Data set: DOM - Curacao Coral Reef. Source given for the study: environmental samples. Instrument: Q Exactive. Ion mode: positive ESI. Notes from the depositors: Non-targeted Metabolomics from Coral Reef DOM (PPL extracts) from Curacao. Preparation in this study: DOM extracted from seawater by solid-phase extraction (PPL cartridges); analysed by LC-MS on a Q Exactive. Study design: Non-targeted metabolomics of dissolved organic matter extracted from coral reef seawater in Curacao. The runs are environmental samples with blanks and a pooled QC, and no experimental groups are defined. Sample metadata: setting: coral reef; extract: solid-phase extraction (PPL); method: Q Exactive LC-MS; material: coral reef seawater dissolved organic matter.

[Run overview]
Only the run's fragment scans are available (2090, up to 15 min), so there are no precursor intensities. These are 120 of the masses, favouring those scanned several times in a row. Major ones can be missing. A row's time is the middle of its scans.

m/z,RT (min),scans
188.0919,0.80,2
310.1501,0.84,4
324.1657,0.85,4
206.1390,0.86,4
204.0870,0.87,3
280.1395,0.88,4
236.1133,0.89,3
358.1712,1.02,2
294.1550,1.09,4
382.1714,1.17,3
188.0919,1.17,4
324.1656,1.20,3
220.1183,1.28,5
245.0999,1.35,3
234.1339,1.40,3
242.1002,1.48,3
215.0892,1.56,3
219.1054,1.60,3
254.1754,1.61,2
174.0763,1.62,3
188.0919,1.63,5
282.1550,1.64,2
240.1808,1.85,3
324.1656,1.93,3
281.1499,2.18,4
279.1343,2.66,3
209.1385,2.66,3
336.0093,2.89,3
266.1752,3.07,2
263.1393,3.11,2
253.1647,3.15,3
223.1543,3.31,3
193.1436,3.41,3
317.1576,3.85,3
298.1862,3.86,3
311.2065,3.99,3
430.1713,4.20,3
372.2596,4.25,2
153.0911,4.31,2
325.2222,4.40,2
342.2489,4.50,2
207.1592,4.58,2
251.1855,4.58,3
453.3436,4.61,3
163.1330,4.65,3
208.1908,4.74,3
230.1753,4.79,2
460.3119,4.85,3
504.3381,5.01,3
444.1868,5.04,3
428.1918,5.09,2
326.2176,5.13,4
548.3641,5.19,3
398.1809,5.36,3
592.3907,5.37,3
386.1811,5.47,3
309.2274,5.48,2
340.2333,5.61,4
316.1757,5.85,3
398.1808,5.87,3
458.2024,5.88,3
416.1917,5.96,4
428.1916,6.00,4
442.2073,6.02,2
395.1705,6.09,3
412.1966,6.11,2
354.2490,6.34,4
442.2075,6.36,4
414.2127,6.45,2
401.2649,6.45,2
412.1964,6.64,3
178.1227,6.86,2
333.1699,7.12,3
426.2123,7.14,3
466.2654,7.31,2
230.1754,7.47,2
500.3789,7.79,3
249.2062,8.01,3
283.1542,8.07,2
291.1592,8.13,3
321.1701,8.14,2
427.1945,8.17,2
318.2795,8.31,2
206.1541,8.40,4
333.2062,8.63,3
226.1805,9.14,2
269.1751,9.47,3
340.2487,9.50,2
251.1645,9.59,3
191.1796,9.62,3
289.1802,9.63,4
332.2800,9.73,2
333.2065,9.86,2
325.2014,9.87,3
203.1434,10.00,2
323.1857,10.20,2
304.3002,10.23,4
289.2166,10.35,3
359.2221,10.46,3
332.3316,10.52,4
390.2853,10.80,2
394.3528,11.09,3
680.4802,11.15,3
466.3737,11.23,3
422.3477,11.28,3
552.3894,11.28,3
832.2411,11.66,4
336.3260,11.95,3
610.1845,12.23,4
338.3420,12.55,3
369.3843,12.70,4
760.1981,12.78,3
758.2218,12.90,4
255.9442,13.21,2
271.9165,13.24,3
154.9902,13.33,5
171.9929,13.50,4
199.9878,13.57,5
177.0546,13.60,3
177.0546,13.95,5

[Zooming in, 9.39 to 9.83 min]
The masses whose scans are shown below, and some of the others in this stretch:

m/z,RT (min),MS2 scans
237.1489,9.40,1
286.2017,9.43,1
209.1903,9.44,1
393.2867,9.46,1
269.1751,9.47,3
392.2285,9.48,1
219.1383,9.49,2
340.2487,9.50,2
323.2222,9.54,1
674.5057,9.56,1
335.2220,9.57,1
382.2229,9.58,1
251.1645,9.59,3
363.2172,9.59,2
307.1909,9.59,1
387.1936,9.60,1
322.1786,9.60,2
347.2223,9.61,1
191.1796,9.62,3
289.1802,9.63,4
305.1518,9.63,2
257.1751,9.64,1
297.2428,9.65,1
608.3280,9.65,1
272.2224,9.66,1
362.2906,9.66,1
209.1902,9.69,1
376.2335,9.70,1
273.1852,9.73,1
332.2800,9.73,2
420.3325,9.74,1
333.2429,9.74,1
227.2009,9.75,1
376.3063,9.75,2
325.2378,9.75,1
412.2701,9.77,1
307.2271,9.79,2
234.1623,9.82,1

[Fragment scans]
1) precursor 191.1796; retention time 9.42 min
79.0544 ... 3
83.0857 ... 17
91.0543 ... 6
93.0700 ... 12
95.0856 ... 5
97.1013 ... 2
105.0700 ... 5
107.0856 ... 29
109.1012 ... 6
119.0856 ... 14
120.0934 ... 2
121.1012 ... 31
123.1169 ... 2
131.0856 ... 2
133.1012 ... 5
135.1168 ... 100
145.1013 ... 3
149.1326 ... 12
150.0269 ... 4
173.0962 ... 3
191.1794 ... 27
Composition C14H23+; not identified further. Confidence 1.00.
Peak assignments: 191.1794 C14H23+ (precursor); 149.1326 C11H17+ (C3H6 lost); 135.1168 C10H15+ (C4H8 lost); 133.1012 C10H13+ (C4H10 lost); 121.1012 C9H13+ (C5H10 lost); 119.0856 C9H11+ (C5H12 lost); 109.1012 C8H13+ (C6H10 lost); 107.0856 C8H11+ (C6H12 lost); 105.0700 C8H9+ (C6H14 lost); 95.0856 C7H11+ (C7H12 lost); 93.0700 C7H9+ (C7H14 lost); 91.0543 C7H7+ (C7H16 lost); 83.0857 C6H11+ (C8H12 lost)

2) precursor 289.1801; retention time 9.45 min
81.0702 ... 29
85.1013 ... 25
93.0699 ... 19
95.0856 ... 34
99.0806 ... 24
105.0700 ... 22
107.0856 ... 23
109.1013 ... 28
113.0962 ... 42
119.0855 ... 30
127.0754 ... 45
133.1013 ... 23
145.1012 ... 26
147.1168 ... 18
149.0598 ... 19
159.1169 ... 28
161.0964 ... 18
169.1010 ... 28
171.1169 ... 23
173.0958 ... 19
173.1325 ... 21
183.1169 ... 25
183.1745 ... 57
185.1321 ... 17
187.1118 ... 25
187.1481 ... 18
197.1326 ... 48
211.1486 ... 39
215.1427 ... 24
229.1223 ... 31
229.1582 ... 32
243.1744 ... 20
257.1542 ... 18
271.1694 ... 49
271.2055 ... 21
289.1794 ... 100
Composition C18H25O3+; not identified further. Confidence 1.00.
Peak assignments: 289.1794 C18H25O3+ (precursor); 271.1694 C18H23O2+ (H2O lost); 257.1542 C17H21O2+ (CH4O lost); 243.1744 C17H23O+ (CH2O2 lost); 229.1582 C16H21O+ (C2H4O2 lost); 229.1223 C15H17O2+ (C3H8O lost); 215.1427 C15H19O+ (C3H6O2 lost); 211.1486 C16H19+ (C2H6O3 lost); 197.1326 C15H17+ (C3H8O3 lost); 187.1481 C14H19+ (C4H6O3 lost); 187.1118 C13H15O+ (C5H10O2 lost); 185.1321 C14H17+ (C4H8O3 lost); 183.1169 C14H15+ (C4H10O3 lost); 173.1325 C13H17+ (C5H8O3 lost); 173.0958 C12H13O+ (C6H12O2 lost); 171.1169 C13H15+ (C5H10O3 lost); 169.1010 C13H13+ (C5H12O3 lost); 161.0964 C11H13O+ (C7H12O2 lost); 159.1169 C12H15+ (C6H10O3 lost); 149.0598 C9H9O2+ (C9H16O lost); 147.1168 C11H15+ (C7H10O3 lost); 145.1012 C11H13+ (C7H12O3 lost); 133.1013 C10H13+ (C8H12O3 lost); 127.0754 C7H11O2+ (C11H14O lost); 119.0855 C9H11+ (C9H14O3 lost); 113.0962 C7H13O+ (C11H12O2 lost); 109.1013 C8H13+ (C10H12O3 lost); 107.0856 C8H11+ (C10H14O3 lost); 105.0700 C8H9+ (C10H16O3 lost); 99.0806 C6H11O+ (C12H14O2 lost); 95.0856 C7H11+ (C11H14O3 lost); 93.0699 C7H9+ (C11H16O3 lost); 85.1013 C6H13+; 81.0702 C6H9+

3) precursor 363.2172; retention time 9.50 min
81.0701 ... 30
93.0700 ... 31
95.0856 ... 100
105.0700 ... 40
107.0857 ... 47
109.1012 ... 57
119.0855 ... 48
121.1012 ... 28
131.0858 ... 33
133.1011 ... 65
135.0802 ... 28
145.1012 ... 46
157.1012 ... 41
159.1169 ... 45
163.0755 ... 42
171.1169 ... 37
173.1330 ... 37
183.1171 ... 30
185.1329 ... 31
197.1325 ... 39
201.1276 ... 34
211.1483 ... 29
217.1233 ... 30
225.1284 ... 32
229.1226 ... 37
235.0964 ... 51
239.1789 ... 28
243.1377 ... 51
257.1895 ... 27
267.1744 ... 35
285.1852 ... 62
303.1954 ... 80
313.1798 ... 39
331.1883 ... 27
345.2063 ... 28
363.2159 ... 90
Likely formula C21H30O5 ([M+H]+, ion C21H31O5+). Confidence 0.87.
Peak assignments: 363.2159 C21H31O5+ (precursor); 345.2063 C21H29O4+ (H2O lost); 313.1798 C20H25O3+; 303.1954 C19H27O3+ (C2H4O2 lost); 285.1852 C19H25O2+ (C2H6O3 lost); 267.1744 C19H23O+; 257.1895 C18H25O+ (C3H6O4 lost); 243.1377 C16H19O2+ (C5H12O3 lost); 239.1789 C18H23+ (C3H8O5 lost); 235.0964 C13H15O4+ (C8H16O lost); 229.1226 C15H17O2+ (C6H14O3 lost); 217.1233 C14H17O2+ (C7H14O3 lost); 211.1483 C16H19+ (C5H12O5 lost); 201.1276 C14H17O+ (C7H14O4 lost); 197.1325 C15H17+ (C6H14O5 lost); 185.1329 C14H17+ (C7H14O5 lost); 183.1171 C14H15+ (C7H16O5 lost); 173.1330 C13H17+ (C8H14O5 lost); 171.1169 C13H15+ (C8H16O5 lost); 163.0755 C10H11O2+; 159.1169 C12H15+; 157.1012 C12H13+; 145.1012 C11H13+; 135.0802 C9H11O+; 133.1011 C10H13+; 131.0858 C10H11+; 121.1012 C9H13+; 119.0855 C9H11+; 109.1012 C8H13+; 107.0857 C8H11+; 105.0700 C8H9+; 95.0856 C7H11+; 93.0700 C7H9+; 81.0701 C6H9+

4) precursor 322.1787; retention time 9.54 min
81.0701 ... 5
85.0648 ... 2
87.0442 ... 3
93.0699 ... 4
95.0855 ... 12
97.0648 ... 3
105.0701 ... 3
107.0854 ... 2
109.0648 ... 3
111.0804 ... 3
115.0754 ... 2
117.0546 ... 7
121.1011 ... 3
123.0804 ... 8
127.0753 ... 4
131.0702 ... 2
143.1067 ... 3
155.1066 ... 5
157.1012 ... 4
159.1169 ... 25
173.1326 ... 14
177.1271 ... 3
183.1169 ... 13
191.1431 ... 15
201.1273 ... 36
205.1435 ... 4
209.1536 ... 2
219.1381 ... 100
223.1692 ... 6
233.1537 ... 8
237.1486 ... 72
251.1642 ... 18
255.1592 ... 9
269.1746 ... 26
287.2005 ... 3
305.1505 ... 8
By mass alone: 173.1326 C13H17+, 159.1169 C12H15+, 155.1066 C9H15O2+, 123.0804 C8H11O+, 117.0546 C5H9O3+, 95.0855 C7H11+, 81.0701 C6H9+. Formula: undetermined. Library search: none.

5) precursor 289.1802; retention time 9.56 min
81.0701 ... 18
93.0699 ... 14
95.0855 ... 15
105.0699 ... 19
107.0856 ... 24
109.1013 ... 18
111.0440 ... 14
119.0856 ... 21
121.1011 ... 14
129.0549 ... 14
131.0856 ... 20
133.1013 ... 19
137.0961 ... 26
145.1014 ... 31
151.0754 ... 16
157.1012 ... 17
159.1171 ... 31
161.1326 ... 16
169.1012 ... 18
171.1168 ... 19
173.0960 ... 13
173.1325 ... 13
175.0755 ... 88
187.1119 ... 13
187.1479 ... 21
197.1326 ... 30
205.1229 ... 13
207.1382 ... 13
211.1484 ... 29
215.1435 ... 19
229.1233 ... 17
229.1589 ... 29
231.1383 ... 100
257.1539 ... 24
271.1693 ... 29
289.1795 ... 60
Composition C18H25O3+; not identified further. Confidence 0.99.
Peak assignments: 289.1795 C18H25O3+ (precursor); 271.1693 C18H23O2+ (H2O lost); 257.1539 C17H21O2+ (CH4O lost); 231.1383 C15H19O2+ (C3H6O lost); 229.1589 C16H21O+ (C2H4O2 lost); 229.1233 C15H17O2+ (C3H8O lost); 215.1435 C15H19O+ (C3H6O2 lost); 211.1484 C16H19+ (C2H6O3 lost); 207.1382 C13H19O2+ (C5H6O lost); 205.1229 C13H17O2+ (C5H8O lost); 197.1326 C15H17+ (C3H8O3 lost); 187.1479 C14H19+ (C4H6O3 lost); 187.1119 C13H15O+ (C5H10O2 lost); 175.0755 C11H11O2+ (C7H14O lost); 173.1325 C13H17+ (C5H8O3 lost); 173.0960 C12H13O+ (C6H12O2 lost); 171.1168 C13H15+ (C5H10O3 lost); 169.1012 C13H13+ (C5H12O3 lost); 161.1326 C12H17+ (C6H8O3 lost); 159.1171 C12H15+ (C6H10O3 lost); 157.1012 C12H13+ (C6H12O3 lost); 151.0754 C9H11O2+ (C9H14O lost); 145.1014 C11H13+ (C7H12O3 lost); 137.0961 C9H13O+ (C9H12O2 lost); 133.1013 C10H13+ (C8H12O3 lost); 131.0856 C10H11+ (C8H14O3 lost); 129.0549 C6H9O3+ (C12H16 lost); 121.1011 C9H13+ (C9H12O3 lost); 119.0856 C9H11+ (C9H14O3 lost); 111.0440 C6H7O2+ (C12H18O lost); 109.1013 C8H13+ (C10H12O3 lost); 107.0856 C8H11+ (C10H14O3 lost); 105.0699 C8H9+ (C10H16O3 lost); 95.0855 C7H11+ (C11H14O3 lost); 93.0699 C7H9+ (C11H16O3 lost); 81.0701 C6H9+

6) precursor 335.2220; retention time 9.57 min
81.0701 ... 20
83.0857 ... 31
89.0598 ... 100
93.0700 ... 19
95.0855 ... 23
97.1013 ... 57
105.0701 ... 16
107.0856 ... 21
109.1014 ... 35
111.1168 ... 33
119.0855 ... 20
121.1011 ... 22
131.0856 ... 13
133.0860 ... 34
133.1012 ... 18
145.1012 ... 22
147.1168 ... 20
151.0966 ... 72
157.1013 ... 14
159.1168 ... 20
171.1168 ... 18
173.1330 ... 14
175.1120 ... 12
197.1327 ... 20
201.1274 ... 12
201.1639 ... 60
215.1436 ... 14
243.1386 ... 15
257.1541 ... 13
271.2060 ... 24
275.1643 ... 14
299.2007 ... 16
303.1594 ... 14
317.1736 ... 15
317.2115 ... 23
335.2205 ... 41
Composition C20H31O4+; not identified further. Confidence 1.00.
Peak assignments: 335.2205 C20H31O4+ (precursor); 317.2115 C20H29O3+ (H2O lost); 299.2007 C20H27O2+ (2 H2O lost); 275.1643 C17H23O3+ (C3H8O lost); 271.2060 C19H27O+ (CH2O2 + H2O lost); 257.1541 C17H21O2+; 215.1436 C15H19O+ (C5H12O3 lost); 201.1639 C15H21+ (C5H10O4 lost); 201.1274 C14H17O+ (C6H14O3 lost); 175.1120 C12H15O+ (C8H16O3 lost); 173.1330 C13H17+ (C7H14O4 lost); 171.1168 C13H15+ (C7H16O4 lost); 159.1168 C12H15+ (C8H16O4 lost); 157.1013 C12H13+ (C8H18O4 lost); 151.0966 C6H15O4+ (C14H16 lost); 147.1168 C11H15+ (C9H16O4 lost); 145.1012 C11H13+ (C9H18O4 lost); 133.1012 C10H13+; 131.0856 C10H11+; 121.1011 C9H13+; 119.0855 C9H11+; 111.1168 C8H15+; 109.1014 C8H13+; 107.0856 C8H11+; 105.0701 C8H9+; 97.1013 C7H13+; 95.0855 C7H11+; 93.0700 C7H9+; 83.0857 C6H11+; 81.0701 C6H9+

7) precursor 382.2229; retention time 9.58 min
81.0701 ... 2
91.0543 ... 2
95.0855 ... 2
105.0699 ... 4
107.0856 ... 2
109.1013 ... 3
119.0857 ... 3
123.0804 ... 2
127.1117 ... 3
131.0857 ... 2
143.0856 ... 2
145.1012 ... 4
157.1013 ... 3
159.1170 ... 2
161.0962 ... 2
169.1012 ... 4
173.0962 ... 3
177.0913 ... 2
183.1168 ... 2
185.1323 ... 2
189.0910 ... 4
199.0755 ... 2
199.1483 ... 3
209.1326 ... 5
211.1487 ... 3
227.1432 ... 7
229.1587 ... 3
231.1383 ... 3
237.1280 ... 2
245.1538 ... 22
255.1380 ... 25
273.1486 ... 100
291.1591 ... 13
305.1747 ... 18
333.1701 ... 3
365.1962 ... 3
Likely formula C20H28O6 ([M+NH4]+, ion C20H32NO6+). Confidence 0.97.
Peak assignments: 305.1747 C18H25O4+ (C2H7NO2 lost); 291.1591 C17H23O4+ (C3H9NO2 lost); 273.1486 C17H21O3+; 255.1380 C17H19O2+; 245.1538 C16H21O2+ (C4H11NO4 lost); 209.1326 C16H17+

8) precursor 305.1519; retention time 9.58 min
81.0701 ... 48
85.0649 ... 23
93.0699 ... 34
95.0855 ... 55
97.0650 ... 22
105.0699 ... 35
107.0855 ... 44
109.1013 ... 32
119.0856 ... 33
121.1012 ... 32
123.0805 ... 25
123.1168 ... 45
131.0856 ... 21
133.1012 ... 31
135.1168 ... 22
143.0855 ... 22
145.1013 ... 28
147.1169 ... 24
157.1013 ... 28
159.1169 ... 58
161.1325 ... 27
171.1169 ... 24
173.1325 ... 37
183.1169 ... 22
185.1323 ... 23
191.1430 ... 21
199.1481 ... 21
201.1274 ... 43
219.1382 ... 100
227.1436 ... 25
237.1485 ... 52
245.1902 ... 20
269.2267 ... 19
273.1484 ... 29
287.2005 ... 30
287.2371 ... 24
By mass alone: 173.1325 C13H17+, 171.1169 C13H15+, 161.1325 C12H17+, 159.1169 C12H15+, 157.1013 C12H13+, 147.1169 C11H15+, 145.1013 C11H13+, 143.0855 C11H11+, 135.1168 C10H15+, 133.1012 C10H13+, 131.0856 C10H11+, 123.1168 C9H15+, 123.0805 C8H11O+, 121.1012 C9H13+, 119.0856 C9H11+, 109.1013 C8H13+, 107.0855 C8H11+, 105.0699 C8H9+, 97.0650 C6H9O+, 95.0855 C7H11+, 93.0699 C7H9+, 85.0649 C5H9O+, 81.0701 C6H9+. Formula: undetermined. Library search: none.

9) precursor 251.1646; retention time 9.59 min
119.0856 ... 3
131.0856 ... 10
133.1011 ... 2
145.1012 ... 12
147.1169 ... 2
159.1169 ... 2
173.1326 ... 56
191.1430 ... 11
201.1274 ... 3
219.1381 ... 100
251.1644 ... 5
Composition C15H23O3+; not identified further. Confidence 1.00.
Peak assignments: 251.1644 C15H23O3+ (precursor); 219.1381 C14H19O2+ (CH4O lost); 191.1430 C13H19O+ (C2H4O2 lost); 173.1326 C13H17+ (C2H6O3 lost); 145.1012 C11H13+ (C4H10O3 lost); 131.0856 C10H11+ (C5H12O3 lost)

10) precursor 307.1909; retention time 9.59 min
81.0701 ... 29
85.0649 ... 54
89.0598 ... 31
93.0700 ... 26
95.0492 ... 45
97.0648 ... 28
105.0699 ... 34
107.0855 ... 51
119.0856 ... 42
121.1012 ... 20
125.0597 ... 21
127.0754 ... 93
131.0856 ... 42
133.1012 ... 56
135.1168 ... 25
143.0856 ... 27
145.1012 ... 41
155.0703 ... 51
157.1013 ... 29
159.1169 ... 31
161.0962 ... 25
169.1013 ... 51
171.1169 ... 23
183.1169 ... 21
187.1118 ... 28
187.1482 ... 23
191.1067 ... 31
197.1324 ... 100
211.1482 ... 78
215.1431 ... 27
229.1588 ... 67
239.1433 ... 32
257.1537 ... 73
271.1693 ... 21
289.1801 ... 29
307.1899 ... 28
Composition C18H27O4+; not identified further. Confidence 0.99.
Peak assignments: 307.1899 C18H27O4+ (precursor); 289.1801 C18H25O3+ (H2O lost); 271.1693 C18H23O2+ (2 H2O lost); 257.1537 C17H21O2+; 239.1433 C17H19O+; 229.1588 C16H21O+ (C2H6O3 lost); 215.1431 C15H19O+ (C3H8O3 lost); 211.1482 C16H19+; 197.1324 C15H17+; 191.1067 C12H15O2+ (C6H12O2 lost); 187.1482 C14H19+ (C4H8O4 lost); 187.1118 C13H15O+ (C5H12O3 lost); 171.1169 C13H15+ (C5H12O4 lost); 161.0962 C11H13O+ (C7H14O3 lost); 159.1169 C12H15+ (C6H12O4 lost); 157.1013 C12H13+ (C6H14O4 lost); 155.0703 C8H11O3+ (C10H16O lost); 145.1012 C11H13+ (C7H14O4 lost); 143.0856 C11H11+ (C7H16O4 lost); 135.1168 C10H15+ (C8H12O4 lost); 133.1012 C10H13+ (C8H14O4 lost); 131.0856 C10H11+ (C8H16O4 lost); 127.0754 C7H11O2+ (C11H16O2 lost); 125.0597 C7H9O2+ (C11H18O2 lost); 121.1012 C9H13+ (C9H14O4 lost); 119.0856 C9H11+ (C9H16O4 lost); 107.0855 C8H11+; 105.0699 C8H9+; 97.0648 C6H9O+; 95.0492 C6H7O+; 93.0700 C7H9+; 85.0649 C5H9O+; 81.0701 C6H9+

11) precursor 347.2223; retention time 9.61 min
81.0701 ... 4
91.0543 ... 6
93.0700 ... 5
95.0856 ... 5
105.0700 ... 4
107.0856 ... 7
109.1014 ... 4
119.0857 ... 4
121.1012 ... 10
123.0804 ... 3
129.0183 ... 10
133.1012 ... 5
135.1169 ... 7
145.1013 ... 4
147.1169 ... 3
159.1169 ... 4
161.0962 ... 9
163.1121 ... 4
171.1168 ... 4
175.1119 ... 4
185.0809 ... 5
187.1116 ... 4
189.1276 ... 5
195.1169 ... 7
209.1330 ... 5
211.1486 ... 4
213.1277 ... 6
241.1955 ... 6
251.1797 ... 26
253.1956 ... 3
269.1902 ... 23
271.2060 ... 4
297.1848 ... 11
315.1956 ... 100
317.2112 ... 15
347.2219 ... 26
Likely formula C21H30O4 ([M+H]+, ion C21H31O4+). Confidence 0.95.
Peak assignments: 347.2219 C21H31O4+ (precursor); 317.2112 C20H29O3+ (CH2O lost); 315.1956 C20H27O3+ (CH4O lost); 297.1848 C20H25O2+; 269.1902 C19H25O+ (C2H6O3 lost); 251.1797 C19H23+; 241.1955 C18H25+ (C3H6O4 lost); 213.1277 C15H17O+ (C6H14O3 lost); 189.1276 C13H17O+ (C8H14O3 lost); 185.0809 C9H13O4+ (C12H18 lost); 175.1119 C12H15O+ (C9H16O3 lost); 161.0962 C11H13O+ (C10H18O3 lost); 135.1169 C10H15+; 133.1012 C10H13+; 129.0183 C5H5O4+; 121.1012 C9H13+; 107.0856 C8H11+; 95.0856 C7H11+; 93.0700 C7H9+; 91.0543 C7H7+

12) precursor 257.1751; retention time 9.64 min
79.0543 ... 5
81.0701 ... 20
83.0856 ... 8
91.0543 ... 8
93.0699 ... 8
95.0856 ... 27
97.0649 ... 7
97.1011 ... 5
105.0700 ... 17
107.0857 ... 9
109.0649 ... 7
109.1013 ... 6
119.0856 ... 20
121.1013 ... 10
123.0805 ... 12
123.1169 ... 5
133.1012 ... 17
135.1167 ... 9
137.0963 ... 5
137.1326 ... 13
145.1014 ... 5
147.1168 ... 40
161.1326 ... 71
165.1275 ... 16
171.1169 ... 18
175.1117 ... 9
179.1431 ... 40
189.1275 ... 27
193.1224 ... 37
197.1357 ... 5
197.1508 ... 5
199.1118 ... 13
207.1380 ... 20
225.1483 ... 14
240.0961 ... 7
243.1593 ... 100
Tentatively the lipid FA 13:2;O2 methyl ester (C14H24O4, [M+H]+). Confidence 0.55.
Peak assignments: 243.1593 C13H23O4+ (CH2 lost); 225.1483 C13H21O3+ (CH4O lost); 207.1380 C13H19O2+; 193.1224 C12H17O2+; 189.1275 C13H17O+; 179.1431 C12H19O+ (C2H6O3 lost); 175.1117 C12H15O+; 171.1169 C13H15+; 165.1275 C11H17O+ (C3H8O3 lost); 161.1326 C12H17+; 147.1168 C11H15+; 145.1014 C11H13+; 137.1326 C10H17+ (C4H8O4 lost); 137.0963 C9H13O+ (C5H12O3 lost); 135.1167 C10H15+ (C4H10O4 lost); 133.1012 C10H13+; 123.1169 C9H15+ (C5H10O4 lost); 123.0805 C8H11O+ (C6H14O3 lost); 121.1013 C9H13+ (C5H12O4 lost); 119.0856 C9H11+; 109.1013 C8H13+ (C6H12O4 lost); 109.0649 C7H9O+ (C7H16O3 lost); 107.0857 C8H11+ (C6H14O4 lost); 105.0700 C8H9+; 97.1011 C7H13+ (C7H12O4 lost); 97.0649 C6H9O+ (C8H16O3 lost); 95.0856 C7H11+ (C7H14O4 lost); 93.0699 C7H9+ (C7H16O4 lost); 91.0543 C7H7+; 83.0856 C6H11+ (C8H14O4 lost); 81.0701 C6H9+ (C8H16O4 lost); 79.0543 C6H7+ (C8H18O4 lost)

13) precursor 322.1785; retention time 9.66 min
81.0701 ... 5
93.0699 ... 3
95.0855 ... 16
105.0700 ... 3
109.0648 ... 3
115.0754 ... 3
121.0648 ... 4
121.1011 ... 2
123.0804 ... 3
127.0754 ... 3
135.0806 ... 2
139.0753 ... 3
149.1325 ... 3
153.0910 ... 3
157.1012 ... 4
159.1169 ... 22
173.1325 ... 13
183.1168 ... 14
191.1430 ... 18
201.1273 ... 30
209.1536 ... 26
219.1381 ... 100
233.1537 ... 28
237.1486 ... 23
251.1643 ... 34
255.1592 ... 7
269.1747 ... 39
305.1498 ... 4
By mass alone: 173.1325 C13H17+, 159.1169 C12H15+, 95.0855 C7H11+, 81.0701 C6H9+. Formula: undetermined. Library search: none.

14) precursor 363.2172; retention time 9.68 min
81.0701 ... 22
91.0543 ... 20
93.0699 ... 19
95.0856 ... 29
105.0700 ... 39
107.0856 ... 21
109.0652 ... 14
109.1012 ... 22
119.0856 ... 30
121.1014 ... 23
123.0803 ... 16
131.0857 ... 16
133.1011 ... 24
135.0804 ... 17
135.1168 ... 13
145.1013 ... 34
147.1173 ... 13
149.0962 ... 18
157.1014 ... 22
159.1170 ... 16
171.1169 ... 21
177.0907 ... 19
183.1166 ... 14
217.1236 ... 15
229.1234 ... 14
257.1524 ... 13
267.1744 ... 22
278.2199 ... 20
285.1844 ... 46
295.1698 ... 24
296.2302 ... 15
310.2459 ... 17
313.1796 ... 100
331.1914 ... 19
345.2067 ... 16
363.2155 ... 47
Likely formula C21H30O5 ([M+H]+, ion C21H31O5+). Confidence 0.89.
Peak assignments: 363.2155 C21H31O5+ (precursor); 345.2067 C21H29O4+ (H2O lost); 331.1914 C20H27O4+ (CH4O lost); 313.1796 C20H25O3+; 295.1698 C20H23O2+; 285.1844 C19H25O2+ (C2H6O3 lost); 267.1744 C19H23O+; 183.1166 C14H15+ (C7H16O5 lost); 177.0907 C11H13O2+ (C10H18O3 lost); 171.1169 C13H15+ (C8H16O5 lost); 159.1170 C12H15+; 157.1014 C12H13+; 149.0962 C10H13O+; 147.1173 C11H15+; 145.1013 C11H13+; 135.1168 C10H15+; 135.0804 C9H11O+; 133.1011 C10H13+; 131.0857 C10H11+; 123.0803 C8H11O+; 121.1014 C9H13+; 119.0856 C9H11+; 109.1012 C8H13+; 109.0652 C7H9O+; 107.0856 C8H11+; 105.0700 C8H9+; 95.0856 C7H11+; 93.0699 C7H9+; 91.0543 C7H7+; 81.0701 C6H9+

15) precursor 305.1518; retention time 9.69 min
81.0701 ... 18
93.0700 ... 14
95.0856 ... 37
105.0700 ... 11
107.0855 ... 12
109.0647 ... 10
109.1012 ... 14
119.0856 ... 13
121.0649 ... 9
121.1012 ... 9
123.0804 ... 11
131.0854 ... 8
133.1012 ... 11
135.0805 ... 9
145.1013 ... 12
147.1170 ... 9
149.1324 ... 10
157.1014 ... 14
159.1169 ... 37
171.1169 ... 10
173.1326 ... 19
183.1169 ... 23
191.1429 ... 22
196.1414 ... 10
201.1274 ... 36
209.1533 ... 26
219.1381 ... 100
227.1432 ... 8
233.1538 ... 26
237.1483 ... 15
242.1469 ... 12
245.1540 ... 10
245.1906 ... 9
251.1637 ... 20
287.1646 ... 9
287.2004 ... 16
By mass alone: 173.1326 C13H17+, 171.1169 C13H15+, 159.1169 C12H15+, 157.1014 C12H13+, 149.1324 C11H17+, 147.1170 C11H15+, 145.1013 C11H13+, 135.0805 C9H11O+, 133.1012 C10H13+, 131.0854 C10H11+, 123.0804 C8H11O+, 121.1012 C9H13+, 121.0649 C8H9O+, 119.0856 C9H11+, 109.1012 C8H13+, 109.0647 C7H9O+, 107.0855 C8H11+, 105.0700 C8H9+, 95.0856 C7H11+, 93.0700 C7H9+, 81.0701 C6H9+. Formula: undetermined. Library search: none.

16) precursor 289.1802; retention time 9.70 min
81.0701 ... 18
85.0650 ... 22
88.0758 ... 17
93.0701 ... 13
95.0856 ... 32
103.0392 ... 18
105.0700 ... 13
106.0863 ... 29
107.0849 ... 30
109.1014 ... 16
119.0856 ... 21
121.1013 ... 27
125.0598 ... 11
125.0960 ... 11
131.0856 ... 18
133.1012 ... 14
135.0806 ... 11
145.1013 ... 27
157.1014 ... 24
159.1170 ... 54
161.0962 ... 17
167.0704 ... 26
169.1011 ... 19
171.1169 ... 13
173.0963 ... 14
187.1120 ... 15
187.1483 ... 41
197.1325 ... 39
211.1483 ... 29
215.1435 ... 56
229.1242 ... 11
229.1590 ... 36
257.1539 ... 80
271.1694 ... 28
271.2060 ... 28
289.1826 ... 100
Precursor loses H2O to 271.1694, CH4O to 257.1539, C2H4O2 to 229.1590. By mass alone: 171.1169 C13H15+, 169.1011 C13H13+, 167.0704 C9H11O3+, 159.1170 C12H15+, 157.1014 C12H13+, 145.1013 C11H13+, 135.0806 C9H11O+, 133.1012 C10H13+, 131.0856 C10H11+, 125.0960 C8H13O+, 125.0598 C7H9O2+, 121.1013 C9H13+, 119.0856 C9H11+, 109.1014 C8H13+, 105.0700 C8H9+, 103.0392 C4H7O3+, 95.0856 C7H11+, 93.0701 C7H9+, 88.0758 C4H10NO+, 85.0650 C5H9O+, 81.0701 C6H9+. Formula: undetermined. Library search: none.

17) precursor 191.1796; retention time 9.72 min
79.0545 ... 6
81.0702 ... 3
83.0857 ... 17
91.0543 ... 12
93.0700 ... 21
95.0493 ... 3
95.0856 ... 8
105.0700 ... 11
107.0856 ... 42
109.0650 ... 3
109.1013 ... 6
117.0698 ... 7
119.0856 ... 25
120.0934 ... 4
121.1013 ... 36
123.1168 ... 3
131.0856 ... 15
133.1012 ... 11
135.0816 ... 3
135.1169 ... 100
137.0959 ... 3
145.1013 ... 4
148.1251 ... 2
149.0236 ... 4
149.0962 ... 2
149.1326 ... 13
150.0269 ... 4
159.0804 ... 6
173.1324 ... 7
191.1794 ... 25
Composition C14H23+; not identified further. Confidence 1.00.
Peak assignments: 191.1794 C14H23+ (precursor); 149.1326 C11H17+ (C3H6 lost); 135.1169 C10H15+ (C4H8 lost); 133.1012 C10H13+ (C4H10 lost); 121.1013 C9H13+ (C5H10 lost); 119.0856 C9H11+ (C5H12 lost); 109.1013 C8H13+ (C6H10 lost); 107.0856 C8H11+ (C6H12 lost); 105.0700 C8H9+ (C6H14 lost); 95.0856 C7H11+ (C7H12 lost); 93.0700 C7H9+ (C7H14 lost); 91.0543 C7H7+ (C7H16 lost); 83.0857 C6H11+ (C8H12 lost); 79.0545 C6H7+ (C8H16 lost)

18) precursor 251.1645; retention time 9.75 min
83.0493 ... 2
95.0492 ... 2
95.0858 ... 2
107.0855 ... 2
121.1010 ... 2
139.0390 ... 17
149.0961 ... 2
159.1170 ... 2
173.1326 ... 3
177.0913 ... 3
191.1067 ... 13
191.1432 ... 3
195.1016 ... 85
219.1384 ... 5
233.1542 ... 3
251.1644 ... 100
Composition C15H23O3+; not identified further. Confidence 1.00. Likely class: Benzene and substituted derivatives.
Peak assignments: 251.1644 C15H23O3+ (precursor); 219.1384 C14H19O2+ (CH4O lost); 195.1016 C11H15O3+ (C4H8 lost); 191.1067 C12H15O2+ (C3H8O lost); 139.0390 C7H7O3+ (C8H16 lost)

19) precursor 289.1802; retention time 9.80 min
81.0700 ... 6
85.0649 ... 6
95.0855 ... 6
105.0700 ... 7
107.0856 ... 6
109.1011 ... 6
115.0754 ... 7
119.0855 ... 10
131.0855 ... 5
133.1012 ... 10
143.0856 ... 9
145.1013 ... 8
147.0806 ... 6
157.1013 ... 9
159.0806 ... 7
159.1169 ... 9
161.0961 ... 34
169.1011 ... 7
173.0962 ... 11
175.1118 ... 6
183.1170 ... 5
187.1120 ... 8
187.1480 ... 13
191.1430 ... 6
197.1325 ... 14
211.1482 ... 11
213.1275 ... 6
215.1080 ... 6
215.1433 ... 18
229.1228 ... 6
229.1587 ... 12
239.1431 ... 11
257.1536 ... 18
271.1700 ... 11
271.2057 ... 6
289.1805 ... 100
Composition C18H25O3+; not identified further. Confidence 1.00.
Peak assignments: 289.1805 C18H25O3+ (precursor); 271.1700 C18H23O2+ (H2O lost); 257.1536 C17H21O2+ (CH4O lost); 239.1431 C17H19O+; 229.1587 C16H21O+ (C2H4O2 lost); 229.1228 C15H17O2+ (C3H8O lost); 215.1433 C15H19O+ (C3H6O2 lost); 213.1275 C15H17O+ (C3H8O2 lost); 211.1482 C16H19+ (C2H6O3 lost); 197.1325 C15H17+ (C3H8O3 lost); 191.1430 C13H19O+ (C5H6O2 lost); 187.1480 C14H19+ (C4H6O3 lost); 187.1120 C13H15O+ (C5H10O2 lost); 183.1170 C14H15+ (C4H10O3 lost); 175.1118 C12H15O+ (C6H10O2 lost); 173.0962 C12H13O+ (C6H12O2 lost); 169.1011 C13H13+ (C5H12O3 lost); 161.0961 C11H13O+ (C7H12O2 lost); 159.1169 C12H15+ (C6H10O3 lost); 159.0806 C11H11O+ (C7H14O2 lost); 157.1013 C12H13+ (C6H12O3 lost); 147.0806 C10H11O+ (C8H14O2 lost); 145.1013 C11H13+ (C7H12O3 lost); 143.0856 C11H11+ (C7H14O3 lost); 133.1012 C10H13+ (C8H12O3 lost); 131.0855 C10H11+ (C8H14O3 lost); 119.0855 C9H11+ (C9H14O3 lost); 115.0754 C6H11O2+ (C12H14O lost); 109.1011 C8H13+ (C10H12O3 lost); 107.0856 C8H11+ (C10H14O3 lost); 105.0700 C8H9+ (C10H16O3 lost); 95.0855 C7H11+ (C11H14O3 lost); 85.0649 C5H9O+; 81.0700 C6H9+

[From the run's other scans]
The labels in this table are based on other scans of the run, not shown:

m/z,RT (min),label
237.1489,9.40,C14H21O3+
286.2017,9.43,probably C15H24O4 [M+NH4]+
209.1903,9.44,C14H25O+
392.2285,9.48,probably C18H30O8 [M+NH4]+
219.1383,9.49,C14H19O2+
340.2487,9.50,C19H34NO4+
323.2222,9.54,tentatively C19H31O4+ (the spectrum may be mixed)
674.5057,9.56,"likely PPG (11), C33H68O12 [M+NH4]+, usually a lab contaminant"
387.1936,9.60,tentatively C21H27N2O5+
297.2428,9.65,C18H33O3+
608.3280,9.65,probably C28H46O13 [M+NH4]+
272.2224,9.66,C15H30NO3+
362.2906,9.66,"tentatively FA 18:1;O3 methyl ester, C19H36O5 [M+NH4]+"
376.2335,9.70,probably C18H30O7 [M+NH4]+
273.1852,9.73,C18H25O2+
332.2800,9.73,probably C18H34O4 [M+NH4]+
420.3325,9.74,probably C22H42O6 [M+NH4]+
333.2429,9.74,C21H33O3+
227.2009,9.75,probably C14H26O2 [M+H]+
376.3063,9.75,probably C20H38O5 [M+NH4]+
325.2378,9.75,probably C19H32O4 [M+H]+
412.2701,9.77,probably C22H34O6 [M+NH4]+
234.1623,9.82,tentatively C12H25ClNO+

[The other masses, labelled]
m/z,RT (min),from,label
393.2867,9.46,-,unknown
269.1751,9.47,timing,probably [M+H]+ of the molecule that gives 286.2017 (C15H24O4)
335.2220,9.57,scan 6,C20H31O4+
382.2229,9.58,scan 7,probably C20H28O6 [M+NH4]+
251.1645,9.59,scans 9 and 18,C15H23O3+
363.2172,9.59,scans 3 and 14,probably C21H30O5 [M+H]+
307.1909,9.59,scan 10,C18H27O4+
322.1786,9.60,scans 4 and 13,unknown
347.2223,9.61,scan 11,probably C21H30O4 [M+H]+
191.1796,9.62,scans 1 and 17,C14H23+
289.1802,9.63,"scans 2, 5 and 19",C18H25O3+
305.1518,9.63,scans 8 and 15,unknown
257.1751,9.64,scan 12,"tentatively FA 13:2;O2 methyl ester, C14H24O4 [M+H]+"
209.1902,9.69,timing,probably [M+H-H2O]+ of the molecule that gives 227.2009 (C14H26O2)
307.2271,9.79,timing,probably [M+H-H2O]+ of the molecule that gives 325.2378 (C19H32O4)

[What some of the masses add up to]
- At 9.43 min, 2 masses probably come from one molecule, C15H24O4: 286.2017 [M+NH4]+ and 269.1751 [M+H]+.
- At 9.75 min, 2 masses probably come from one molecule, C14H26O2: 227.2009 [M+H]+ and 209.1902 [M+H-H2O]+.
- At 9.75 min, 2 masses probably come from one molecule, C19H32O4: 325.2378 [M+H]+ and 307.2271 [M+H-H2O]+.